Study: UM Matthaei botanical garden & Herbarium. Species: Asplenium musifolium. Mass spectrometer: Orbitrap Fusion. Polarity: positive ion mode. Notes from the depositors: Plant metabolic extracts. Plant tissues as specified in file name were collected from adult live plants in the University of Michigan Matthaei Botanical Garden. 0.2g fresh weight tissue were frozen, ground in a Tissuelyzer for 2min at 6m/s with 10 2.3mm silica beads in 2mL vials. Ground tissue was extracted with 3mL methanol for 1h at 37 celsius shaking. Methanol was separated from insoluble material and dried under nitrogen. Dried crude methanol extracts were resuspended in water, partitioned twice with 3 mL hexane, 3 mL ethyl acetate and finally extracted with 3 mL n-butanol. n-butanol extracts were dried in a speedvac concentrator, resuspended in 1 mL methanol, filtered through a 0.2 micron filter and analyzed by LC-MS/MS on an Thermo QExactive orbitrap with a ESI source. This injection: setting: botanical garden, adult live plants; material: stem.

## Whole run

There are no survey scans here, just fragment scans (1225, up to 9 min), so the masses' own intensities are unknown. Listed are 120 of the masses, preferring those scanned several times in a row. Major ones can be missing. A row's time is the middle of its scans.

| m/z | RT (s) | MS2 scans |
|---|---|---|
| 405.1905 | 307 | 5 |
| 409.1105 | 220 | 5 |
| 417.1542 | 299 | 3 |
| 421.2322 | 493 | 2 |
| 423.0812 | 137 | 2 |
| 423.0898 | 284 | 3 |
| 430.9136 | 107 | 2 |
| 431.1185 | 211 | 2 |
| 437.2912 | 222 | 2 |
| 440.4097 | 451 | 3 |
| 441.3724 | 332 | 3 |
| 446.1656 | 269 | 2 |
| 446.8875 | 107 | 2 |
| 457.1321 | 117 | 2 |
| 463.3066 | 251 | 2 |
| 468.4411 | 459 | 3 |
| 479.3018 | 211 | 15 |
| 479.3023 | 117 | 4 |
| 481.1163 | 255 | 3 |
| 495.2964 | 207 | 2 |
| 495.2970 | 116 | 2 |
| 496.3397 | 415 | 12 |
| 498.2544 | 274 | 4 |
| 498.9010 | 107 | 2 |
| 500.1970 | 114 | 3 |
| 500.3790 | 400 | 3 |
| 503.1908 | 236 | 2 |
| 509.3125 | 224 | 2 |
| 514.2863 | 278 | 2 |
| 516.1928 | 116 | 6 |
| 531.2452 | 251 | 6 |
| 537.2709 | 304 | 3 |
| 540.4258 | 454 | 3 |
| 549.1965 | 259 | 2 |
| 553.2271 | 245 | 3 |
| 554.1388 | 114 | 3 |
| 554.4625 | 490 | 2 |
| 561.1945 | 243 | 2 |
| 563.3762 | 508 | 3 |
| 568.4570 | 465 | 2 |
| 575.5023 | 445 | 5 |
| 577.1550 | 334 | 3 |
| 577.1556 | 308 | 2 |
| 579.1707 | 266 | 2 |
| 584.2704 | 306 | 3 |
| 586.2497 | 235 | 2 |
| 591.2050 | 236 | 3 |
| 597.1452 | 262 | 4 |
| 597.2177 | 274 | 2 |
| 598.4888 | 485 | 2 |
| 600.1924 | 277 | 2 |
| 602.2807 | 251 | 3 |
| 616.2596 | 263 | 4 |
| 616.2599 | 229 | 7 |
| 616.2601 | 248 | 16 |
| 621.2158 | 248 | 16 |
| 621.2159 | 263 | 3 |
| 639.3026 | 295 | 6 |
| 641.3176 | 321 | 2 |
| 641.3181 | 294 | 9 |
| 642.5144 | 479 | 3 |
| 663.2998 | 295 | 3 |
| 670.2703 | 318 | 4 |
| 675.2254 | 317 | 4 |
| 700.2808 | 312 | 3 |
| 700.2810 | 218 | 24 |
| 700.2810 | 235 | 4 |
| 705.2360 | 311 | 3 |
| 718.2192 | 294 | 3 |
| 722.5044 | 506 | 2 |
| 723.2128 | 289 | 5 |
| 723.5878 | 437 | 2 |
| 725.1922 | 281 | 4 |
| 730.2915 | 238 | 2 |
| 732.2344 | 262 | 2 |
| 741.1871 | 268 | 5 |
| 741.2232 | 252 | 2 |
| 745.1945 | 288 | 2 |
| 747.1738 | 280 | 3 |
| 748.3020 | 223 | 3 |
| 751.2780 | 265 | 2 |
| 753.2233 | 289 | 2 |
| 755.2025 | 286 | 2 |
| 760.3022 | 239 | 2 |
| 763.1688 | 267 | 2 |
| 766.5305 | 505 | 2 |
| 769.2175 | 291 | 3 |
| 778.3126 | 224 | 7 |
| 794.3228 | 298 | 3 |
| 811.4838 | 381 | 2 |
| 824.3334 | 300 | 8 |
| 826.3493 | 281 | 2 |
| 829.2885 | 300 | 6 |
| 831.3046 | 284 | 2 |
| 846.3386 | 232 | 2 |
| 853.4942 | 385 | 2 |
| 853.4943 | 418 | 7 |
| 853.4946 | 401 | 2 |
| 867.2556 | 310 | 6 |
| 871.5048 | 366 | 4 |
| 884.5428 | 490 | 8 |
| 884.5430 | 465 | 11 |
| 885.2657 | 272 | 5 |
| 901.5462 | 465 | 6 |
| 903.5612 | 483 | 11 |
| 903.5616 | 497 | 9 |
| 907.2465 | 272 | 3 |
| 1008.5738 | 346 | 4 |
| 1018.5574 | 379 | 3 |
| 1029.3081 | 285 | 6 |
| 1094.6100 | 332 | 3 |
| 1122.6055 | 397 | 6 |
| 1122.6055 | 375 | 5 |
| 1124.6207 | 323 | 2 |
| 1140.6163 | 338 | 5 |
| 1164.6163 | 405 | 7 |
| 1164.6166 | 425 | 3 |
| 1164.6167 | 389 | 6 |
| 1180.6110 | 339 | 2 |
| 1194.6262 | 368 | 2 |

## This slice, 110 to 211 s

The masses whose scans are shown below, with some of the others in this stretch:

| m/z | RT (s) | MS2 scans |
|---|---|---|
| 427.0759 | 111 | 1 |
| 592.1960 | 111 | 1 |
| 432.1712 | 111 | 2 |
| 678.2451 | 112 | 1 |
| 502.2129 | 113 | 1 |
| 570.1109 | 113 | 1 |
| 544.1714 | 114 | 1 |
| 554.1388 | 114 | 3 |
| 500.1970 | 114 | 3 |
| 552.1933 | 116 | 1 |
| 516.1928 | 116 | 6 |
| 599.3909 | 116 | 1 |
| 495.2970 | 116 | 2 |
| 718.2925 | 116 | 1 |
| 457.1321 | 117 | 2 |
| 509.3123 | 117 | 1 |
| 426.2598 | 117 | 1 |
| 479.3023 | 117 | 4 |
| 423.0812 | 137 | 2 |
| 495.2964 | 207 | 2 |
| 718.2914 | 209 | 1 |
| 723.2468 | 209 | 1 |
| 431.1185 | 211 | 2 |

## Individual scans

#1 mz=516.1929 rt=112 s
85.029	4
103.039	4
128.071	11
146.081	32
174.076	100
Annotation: Ion formula probably C19H34NO15+.
Peak assignments:
174.076 C7H12NO4+
146.081 C6H12NO3+
128.071 C6H10NO2+

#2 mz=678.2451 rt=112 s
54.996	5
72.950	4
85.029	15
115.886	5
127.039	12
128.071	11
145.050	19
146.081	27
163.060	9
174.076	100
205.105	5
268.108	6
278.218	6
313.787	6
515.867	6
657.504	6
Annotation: Ion formula probably C25H44NO20+.
Peak assignments:
174.076 C7H12NO4+
163.060 C6H11O5+
145.050 C6H9O4+
127.039 C6H7O3+
85.029 C4H5O2+

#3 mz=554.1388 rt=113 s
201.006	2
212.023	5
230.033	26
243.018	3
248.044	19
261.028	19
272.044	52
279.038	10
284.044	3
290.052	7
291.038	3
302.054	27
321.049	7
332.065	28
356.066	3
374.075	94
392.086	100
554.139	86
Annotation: Losses from the precursor: C6H10O5 to 392.086, C6H12O6 to 374.075, C12H20O10 to 230.033. No confident formula. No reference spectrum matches.

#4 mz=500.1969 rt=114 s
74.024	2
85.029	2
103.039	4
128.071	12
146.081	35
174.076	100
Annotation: Level 4: C19H34NO14+.
Peak assignments:
174.076 C7H12NO4+

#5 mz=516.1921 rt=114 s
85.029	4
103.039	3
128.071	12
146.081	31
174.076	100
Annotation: Ion formula probably C19H34NO15+.
Peak assignments:
174.076 C7H12NO4+
146.081 C6H12NO3+
128.071 C6H10NO2+

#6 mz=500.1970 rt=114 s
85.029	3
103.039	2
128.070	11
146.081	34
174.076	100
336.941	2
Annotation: Precursor ion composition C19H34NO14+; no structure assigned.
Peak assignments:
174.076 C7H12NO4+
146.081 C6H12NO3+
128.070 C6H10NO2+

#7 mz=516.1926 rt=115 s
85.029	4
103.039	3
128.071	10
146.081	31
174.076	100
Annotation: Ion formula probably C19H34NO15+.
Peak assignments:
174.076 C7H12NO4+
146.081 C6H12NO3+
128.071 C6H10NO2+
85.029 C4H5O2+

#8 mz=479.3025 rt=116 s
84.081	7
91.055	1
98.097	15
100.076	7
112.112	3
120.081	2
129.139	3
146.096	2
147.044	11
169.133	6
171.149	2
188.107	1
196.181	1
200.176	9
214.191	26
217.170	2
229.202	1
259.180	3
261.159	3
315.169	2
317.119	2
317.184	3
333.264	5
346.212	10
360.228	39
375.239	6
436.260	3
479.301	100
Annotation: C28H39N4O3+; most likely C28H38N4O3 as [M+H]+. No structure assigned.
Ranked candidates for C28H38N4O3 [M+H]+:
O=C1CC(c2ccccc2)NCCCNCCCCN(C(=O)C=Cc2ccc(O)cc2)CCCN1 (in silico) (16%)
O=C1CC(c2ccccc2)NCCCNCCCCN(C(=O)C=Cc2cccc(O)c2)CCCN1 (in silico) (3%)
none of these (81%)
Peak assignments:
479.301 C28H39N4O3+ precursor
436.260 C26H34N3O3+ loss of C2H5N
375.239 C20H31N4O3+
360.228 C20H30N3O3+
346.212 C19H28N3O3+
333.264 C19H33N4O+
315.169 C18H23N2O3+
261.159 C15H21N2O2+
259.180 C16H23N2O+
217.170 C14H21N2+
214.191 C11H24N3O+
200.176 C10H22N3O+
171.149 C9H19N2O+
169.133 C9H17N2O+
147.044 C9H7O2+
146.096 C10H12N+
129.139 C7H17N2+
120.081 C8H10N+
112.112 C7H14N+
100.076 C5H10NO+
98.097 C6H12N+
84.081 C5H10N+

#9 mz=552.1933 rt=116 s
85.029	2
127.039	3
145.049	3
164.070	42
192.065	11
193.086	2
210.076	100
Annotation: Tentative formulas, best first: C22H34NO15+, score 0.89. If C22H34NO15+: fragment formulas: 210.076 C10H12NO4+, 192.065 C10H10NO3+, 164.070 C9H10NO2+. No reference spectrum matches.

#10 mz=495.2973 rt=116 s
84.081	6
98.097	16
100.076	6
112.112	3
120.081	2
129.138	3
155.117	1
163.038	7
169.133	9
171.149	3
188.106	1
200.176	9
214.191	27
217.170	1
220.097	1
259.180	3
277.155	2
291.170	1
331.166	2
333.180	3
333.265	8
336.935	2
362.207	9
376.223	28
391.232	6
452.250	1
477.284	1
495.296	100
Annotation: C28H39N4O4+; most likely C28H38N4O4 as [M+H]+. No structure assigned.
Ranked candidates for C28H38N4O4 [M+H]+:
O=C1CC(c2ccccc2)NCCCNCCCCN(C(=O)C=Cc2ccc(O)c(O)c2)CCCN1 (in silico) (10%)
none of these (90%)
Peak assignments:
495.296 C28H39N4O4+ precursor
477.284 C28H37N4O3+ loss of H2O
391.232 C20H31N4O4+
376.223 C20H30N3O4+
362.207 C19H28N3O4+
333.265 C19H33N4O+
333.180 C18H25N2O4+
331.166 C18H23N2O4+
291.170 C16H23N2O3+
277.155 C15H21N2O3+
259.180 C16H23N2O+
220.097 C12H14NO3+
217.170 C14H21N2+
214.191 C11H24N3O+
200.176 C10H22N3O+
188.106 C12H14NO+
171.149 C9H19N2O+
169.133 C9H17N2O+
163.038 C9H7O3+
155.117 C8H15N2O+
129.138 C7H17N2+
120.081 C8H10N+
112.112 C7H14N+
100.076 C5H10NO+
98.097 C6H12N+
84.081 C5H10N+

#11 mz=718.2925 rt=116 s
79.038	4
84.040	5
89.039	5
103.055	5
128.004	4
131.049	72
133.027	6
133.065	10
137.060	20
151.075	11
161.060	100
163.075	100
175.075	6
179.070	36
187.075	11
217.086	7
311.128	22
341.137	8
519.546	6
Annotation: C32H48NO17+; most likely C32H44O17 as [M+NH4]+. No structure assigned.
Ranked candidates for C32H44O17 [M+NH4]+:
COc1cc(C=CCOC2OC(CO)C(O)C(O)C2O)ccc1OC(CO)C(O)c1ccc(OC2OC(CO)C(O)C(O)C2O)c(OC)c1 (14%)
COc1cc(C=CCO)ccc1OC(CO)C(OC1OC(CO)C(O)C(O)C1O)c1ccc(OC2OC(CO)C(O)C(O)C2O)c(OC)c1 (in silico) (3%)
none of these (83%)
Peak assignments:
341.137 C20H21O5+
311.128 C19H19O4+
217.086 C13H13O3+
187.075 C12H11O2+
179.070 C10H11O3+
175.075 C11H11O2+
163.075 C10H11O2+
161.060 C10H9O2+
151.075 C9H11O2+
137.060 C8H9O2+
133.065 C9H9O+
133.027 C8H5O2+
131.049 C9H7O+
103.055 C8H7+
89.039 C7H5+

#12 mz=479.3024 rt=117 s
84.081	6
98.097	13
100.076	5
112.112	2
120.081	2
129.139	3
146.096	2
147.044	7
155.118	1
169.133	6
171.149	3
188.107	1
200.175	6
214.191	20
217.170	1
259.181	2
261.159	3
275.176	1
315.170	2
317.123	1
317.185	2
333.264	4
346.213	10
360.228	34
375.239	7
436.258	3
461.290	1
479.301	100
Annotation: C28H39N4O3+; most likely C28H38N4O3 as [M+H]+. No structure assigned.
Ranked candidates for C28H38N4O3 [M+H]+:
O=C1CC(c2ccccc2)NCCCNCCCCN(C(=O)C=Cc2ccc(O)cc2)CCCN1 (in silico) (16%)
O=C1CC(c2ccccc2)NCCCNCCCCN(C(=O)C=Cc2cccc(O)c2)CCCN1 (in silico) (3%)
none of these (81%)
Peak assignments:
479.301 C28H39N4O3+ precursor
436.258 C26H34N3O3+ loss of C2H5N
375.239 C20H31N4O3+
360.228 C20H30N3O3+
346.213 C19H28N3O3+
333.264 C19H33N4O+
317.185 C18H25N2O3+
315.170 C18H23N2O3+
275.176 C16H23N2O2+
261.159 C15H21N2O2+
259.181 C16H23N2O+
214.191 C11H24N3O+
200.175 C10H22N3O+
171.149 C9H19N2O+
169.133 C9H17N2O+
155.118 C8H15N2O+
147.044 C9H7O2+
146.096 C10H12N+
129.139 C7H17N2+
120.081 C8H10N+
112.112 C7H14N+
100.076 C5H10NO+
98.097 C6H12N+
84.081 C5H10N+

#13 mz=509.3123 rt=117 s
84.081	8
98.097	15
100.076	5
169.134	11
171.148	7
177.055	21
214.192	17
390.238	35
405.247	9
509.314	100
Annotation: C29H41N4O4+; most likely C29H40N4O4 as [M+H]+. No structure assigned.
Peak assignments:
509.314 C29H41N4O4+ precursor
390.238 C21H32N3O4+
214.192 C11H24N3O+
177.055 C10H9O3+
169.134 C9H17N2O+
100.076 C5H10NO+
98.097 C6H12N+
84.081 C5H10N+

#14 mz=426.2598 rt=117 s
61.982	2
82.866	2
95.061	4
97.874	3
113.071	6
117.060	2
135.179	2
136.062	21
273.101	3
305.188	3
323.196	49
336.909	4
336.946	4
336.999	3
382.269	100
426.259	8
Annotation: Losses from the precursor: CO2 to 382.269. Fragments with one fitting formula: 136.062 C5H6N5+, 113.071 C5H9N2O+. Possible markers: 136.062 (protonated adenine). Tentative formulas, best first: C21H36N3O6+, score 0.17. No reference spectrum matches.

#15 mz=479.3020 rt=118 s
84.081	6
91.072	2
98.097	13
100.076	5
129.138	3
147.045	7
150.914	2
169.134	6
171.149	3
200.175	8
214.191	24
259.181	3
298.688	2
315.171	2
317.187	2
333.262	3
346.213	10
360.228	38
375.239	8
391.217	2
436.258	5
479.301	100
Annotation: C28H39N4O3+; most likely C28H38N4O3 as [M+H]+. No structure assigned.
Ranked candidates for C28H38N4O3 [M+H]+:
O=C1CC(c2ccccc2)NCCCNCCCCN(C(=O)C=Cc2ccc(O)cc2)CCCN1 (in silico) (16%)
O=C1CC(c2ccccc2)NCCCNCCCCN(C(=O)C=Cc2cccc(O)c2)CCCN1 (in silico) (3%)
none of these (81%)
Peak assignments:
479.301 C28H39N4O3+ precursor
436.258 C26H34N3O3+ loss of C2H5N
375.239 C20H31N4O3+
360.228 C20H30N3O3+
346.213 C19H28N3O3+
317.187 C18H25N2O3+
315.171 C18H23N2O3+
259.181 C16H23N2O+
214.191 C11H24N3O+
200.175 C10H22N3O+
171.149 C9H19N2O+
169.134 C9H17N2O+
147.045 C9H7O2+
129.138 C7H17N2+
100.076 C5H10NO+
98.097 C6H12N+
84.081 C5H10N+

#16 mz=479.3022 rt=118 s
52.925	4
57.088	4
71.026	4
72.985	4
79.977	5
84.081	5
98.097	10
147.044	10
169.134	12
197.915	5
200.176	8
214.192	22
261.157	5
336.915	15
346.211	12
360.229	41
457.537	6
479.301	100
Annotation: C28H39N4O3+; most likely C28H38N4O3 as [M+H]+. No structure assigned.
Ranked candidates for C28H38N4O3 [M+H]+:
O=C1CC(c2ccccc2)NCCCNCCCCN(C(=O)C=Cc2ccc(O)cc2)CCCN1 (in silico) (16%)
O=C1CC(c2ccccc2)NCCCNCCCCN(C(=O)C=Cc2cccc(O)c2)CCCN1 (in silico) (3%)
none of these (81%)
Peak assignments:
479.301 C28H39N4O3+ precursor
360.229 C20H30N3O3+
346.211 C19H28N3O3+
214.192 C11H24N3O+
200.176 C10H22N3O+
169.134 C9H17N2O+
147.044 C9H7O2+
98.097 C6H12N+
84.081 C5H10N+

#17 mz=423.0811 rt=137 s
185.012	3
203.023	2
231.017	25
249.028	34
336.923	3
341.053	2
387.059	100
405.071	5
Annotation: Losses from the precursor: 2 H2O to 387.059. Tentative formulas, best first: C13H19N4O10S+, score 0.09. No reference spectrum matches.

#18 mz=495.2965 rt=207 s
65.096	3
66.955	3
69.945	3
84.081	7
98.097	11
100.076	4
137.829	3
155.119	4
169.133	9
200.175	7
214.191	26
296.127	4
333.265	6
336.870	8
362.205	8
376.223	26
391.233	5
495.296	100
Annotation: C28H39N4O4+; most likely C28H38N4O4 as [M+H]+. No structure assigned.
Ranked candidates for C28H38N4O4 [M+H]+:
O=C1CC(c2ccccc2)NCCCNCCCCN(C(=O)C=Cc2ccc(O)c(O)c2)CCCN1 (in silico) (10%)
none of these (90%)
Peak assignments:
495.296 C28H39N4O4+ precursor
391.233 C20H31N4O4+
376.223 C20H30N3O4+
333.265 C19H33N4O+
214.191 C11H24N3O+
200.175 C10H22N3O+
169.133 C9H17N2O+
155.119 C8H15N2O+
100.076 C5H10NO+
98.097 C6H12N+
84.081 C5H10N+

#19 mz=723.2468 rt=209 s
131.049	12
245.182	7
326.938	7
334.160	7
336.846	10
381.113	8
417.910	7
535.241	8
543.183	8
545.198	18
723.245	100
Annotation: Ion formula probably C32H44NaO17+.
Peak assignments:
723.245 C32H44NaO17+ precursor
545.198 C26H34NaO11+
543.183 C26H32NaO11+
535.241 C24H39O13+
381.113 C25H17O4+
131.049 C9H7O+

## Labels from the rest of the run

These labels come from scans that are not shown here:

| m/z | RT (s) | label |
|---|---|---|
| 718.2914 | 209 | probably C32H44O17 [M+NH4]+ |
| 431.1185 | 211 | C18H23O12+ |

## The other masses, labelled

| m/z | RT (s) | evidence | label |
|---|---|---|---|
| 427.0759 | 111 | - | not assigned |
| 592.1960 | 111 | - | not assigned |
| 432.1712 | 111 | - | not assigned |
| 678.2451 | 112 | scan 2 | tentatively C25H44NO20+ |
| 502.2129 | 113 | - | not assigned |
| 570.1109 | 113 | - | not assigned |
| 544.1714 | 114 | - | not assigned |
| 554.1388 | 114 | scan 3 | not assigned |
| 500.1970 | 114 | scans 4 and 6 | C19H34NO14+ |
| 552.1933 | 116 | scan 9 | not assigned |
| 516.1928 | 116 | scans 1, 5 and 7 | tentatively C19H34NO15+ |
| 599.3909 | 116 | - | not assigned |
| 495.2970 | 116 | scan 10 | probably C28H38N4O4 [M+H]+ |
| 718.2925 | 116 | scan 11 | probably C32H44O17 [M+NH4]+ |
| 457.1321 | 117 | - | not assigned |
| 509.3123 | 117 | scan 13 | probably C29H40N4O4 [M+H]+ |
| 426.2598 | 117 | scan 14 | not assigned |
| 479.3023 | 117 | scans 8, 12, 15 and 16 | probably C28H38N4O3 [M+H]+ |
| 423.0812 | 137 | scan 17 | not assigned |
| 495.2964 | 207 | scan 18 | probably C28H38N4O4 [M+H]+ |
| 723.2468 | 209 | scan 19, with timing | probably [M+Na]+ of the molecule that gives 718.2914 (C32H44O17) |

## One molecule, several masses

- At 209 s, 2 masses probably come from one molecule, C32H44O17: 718.2914 [M+NH4]+ and 723.2468 [M+Na]+.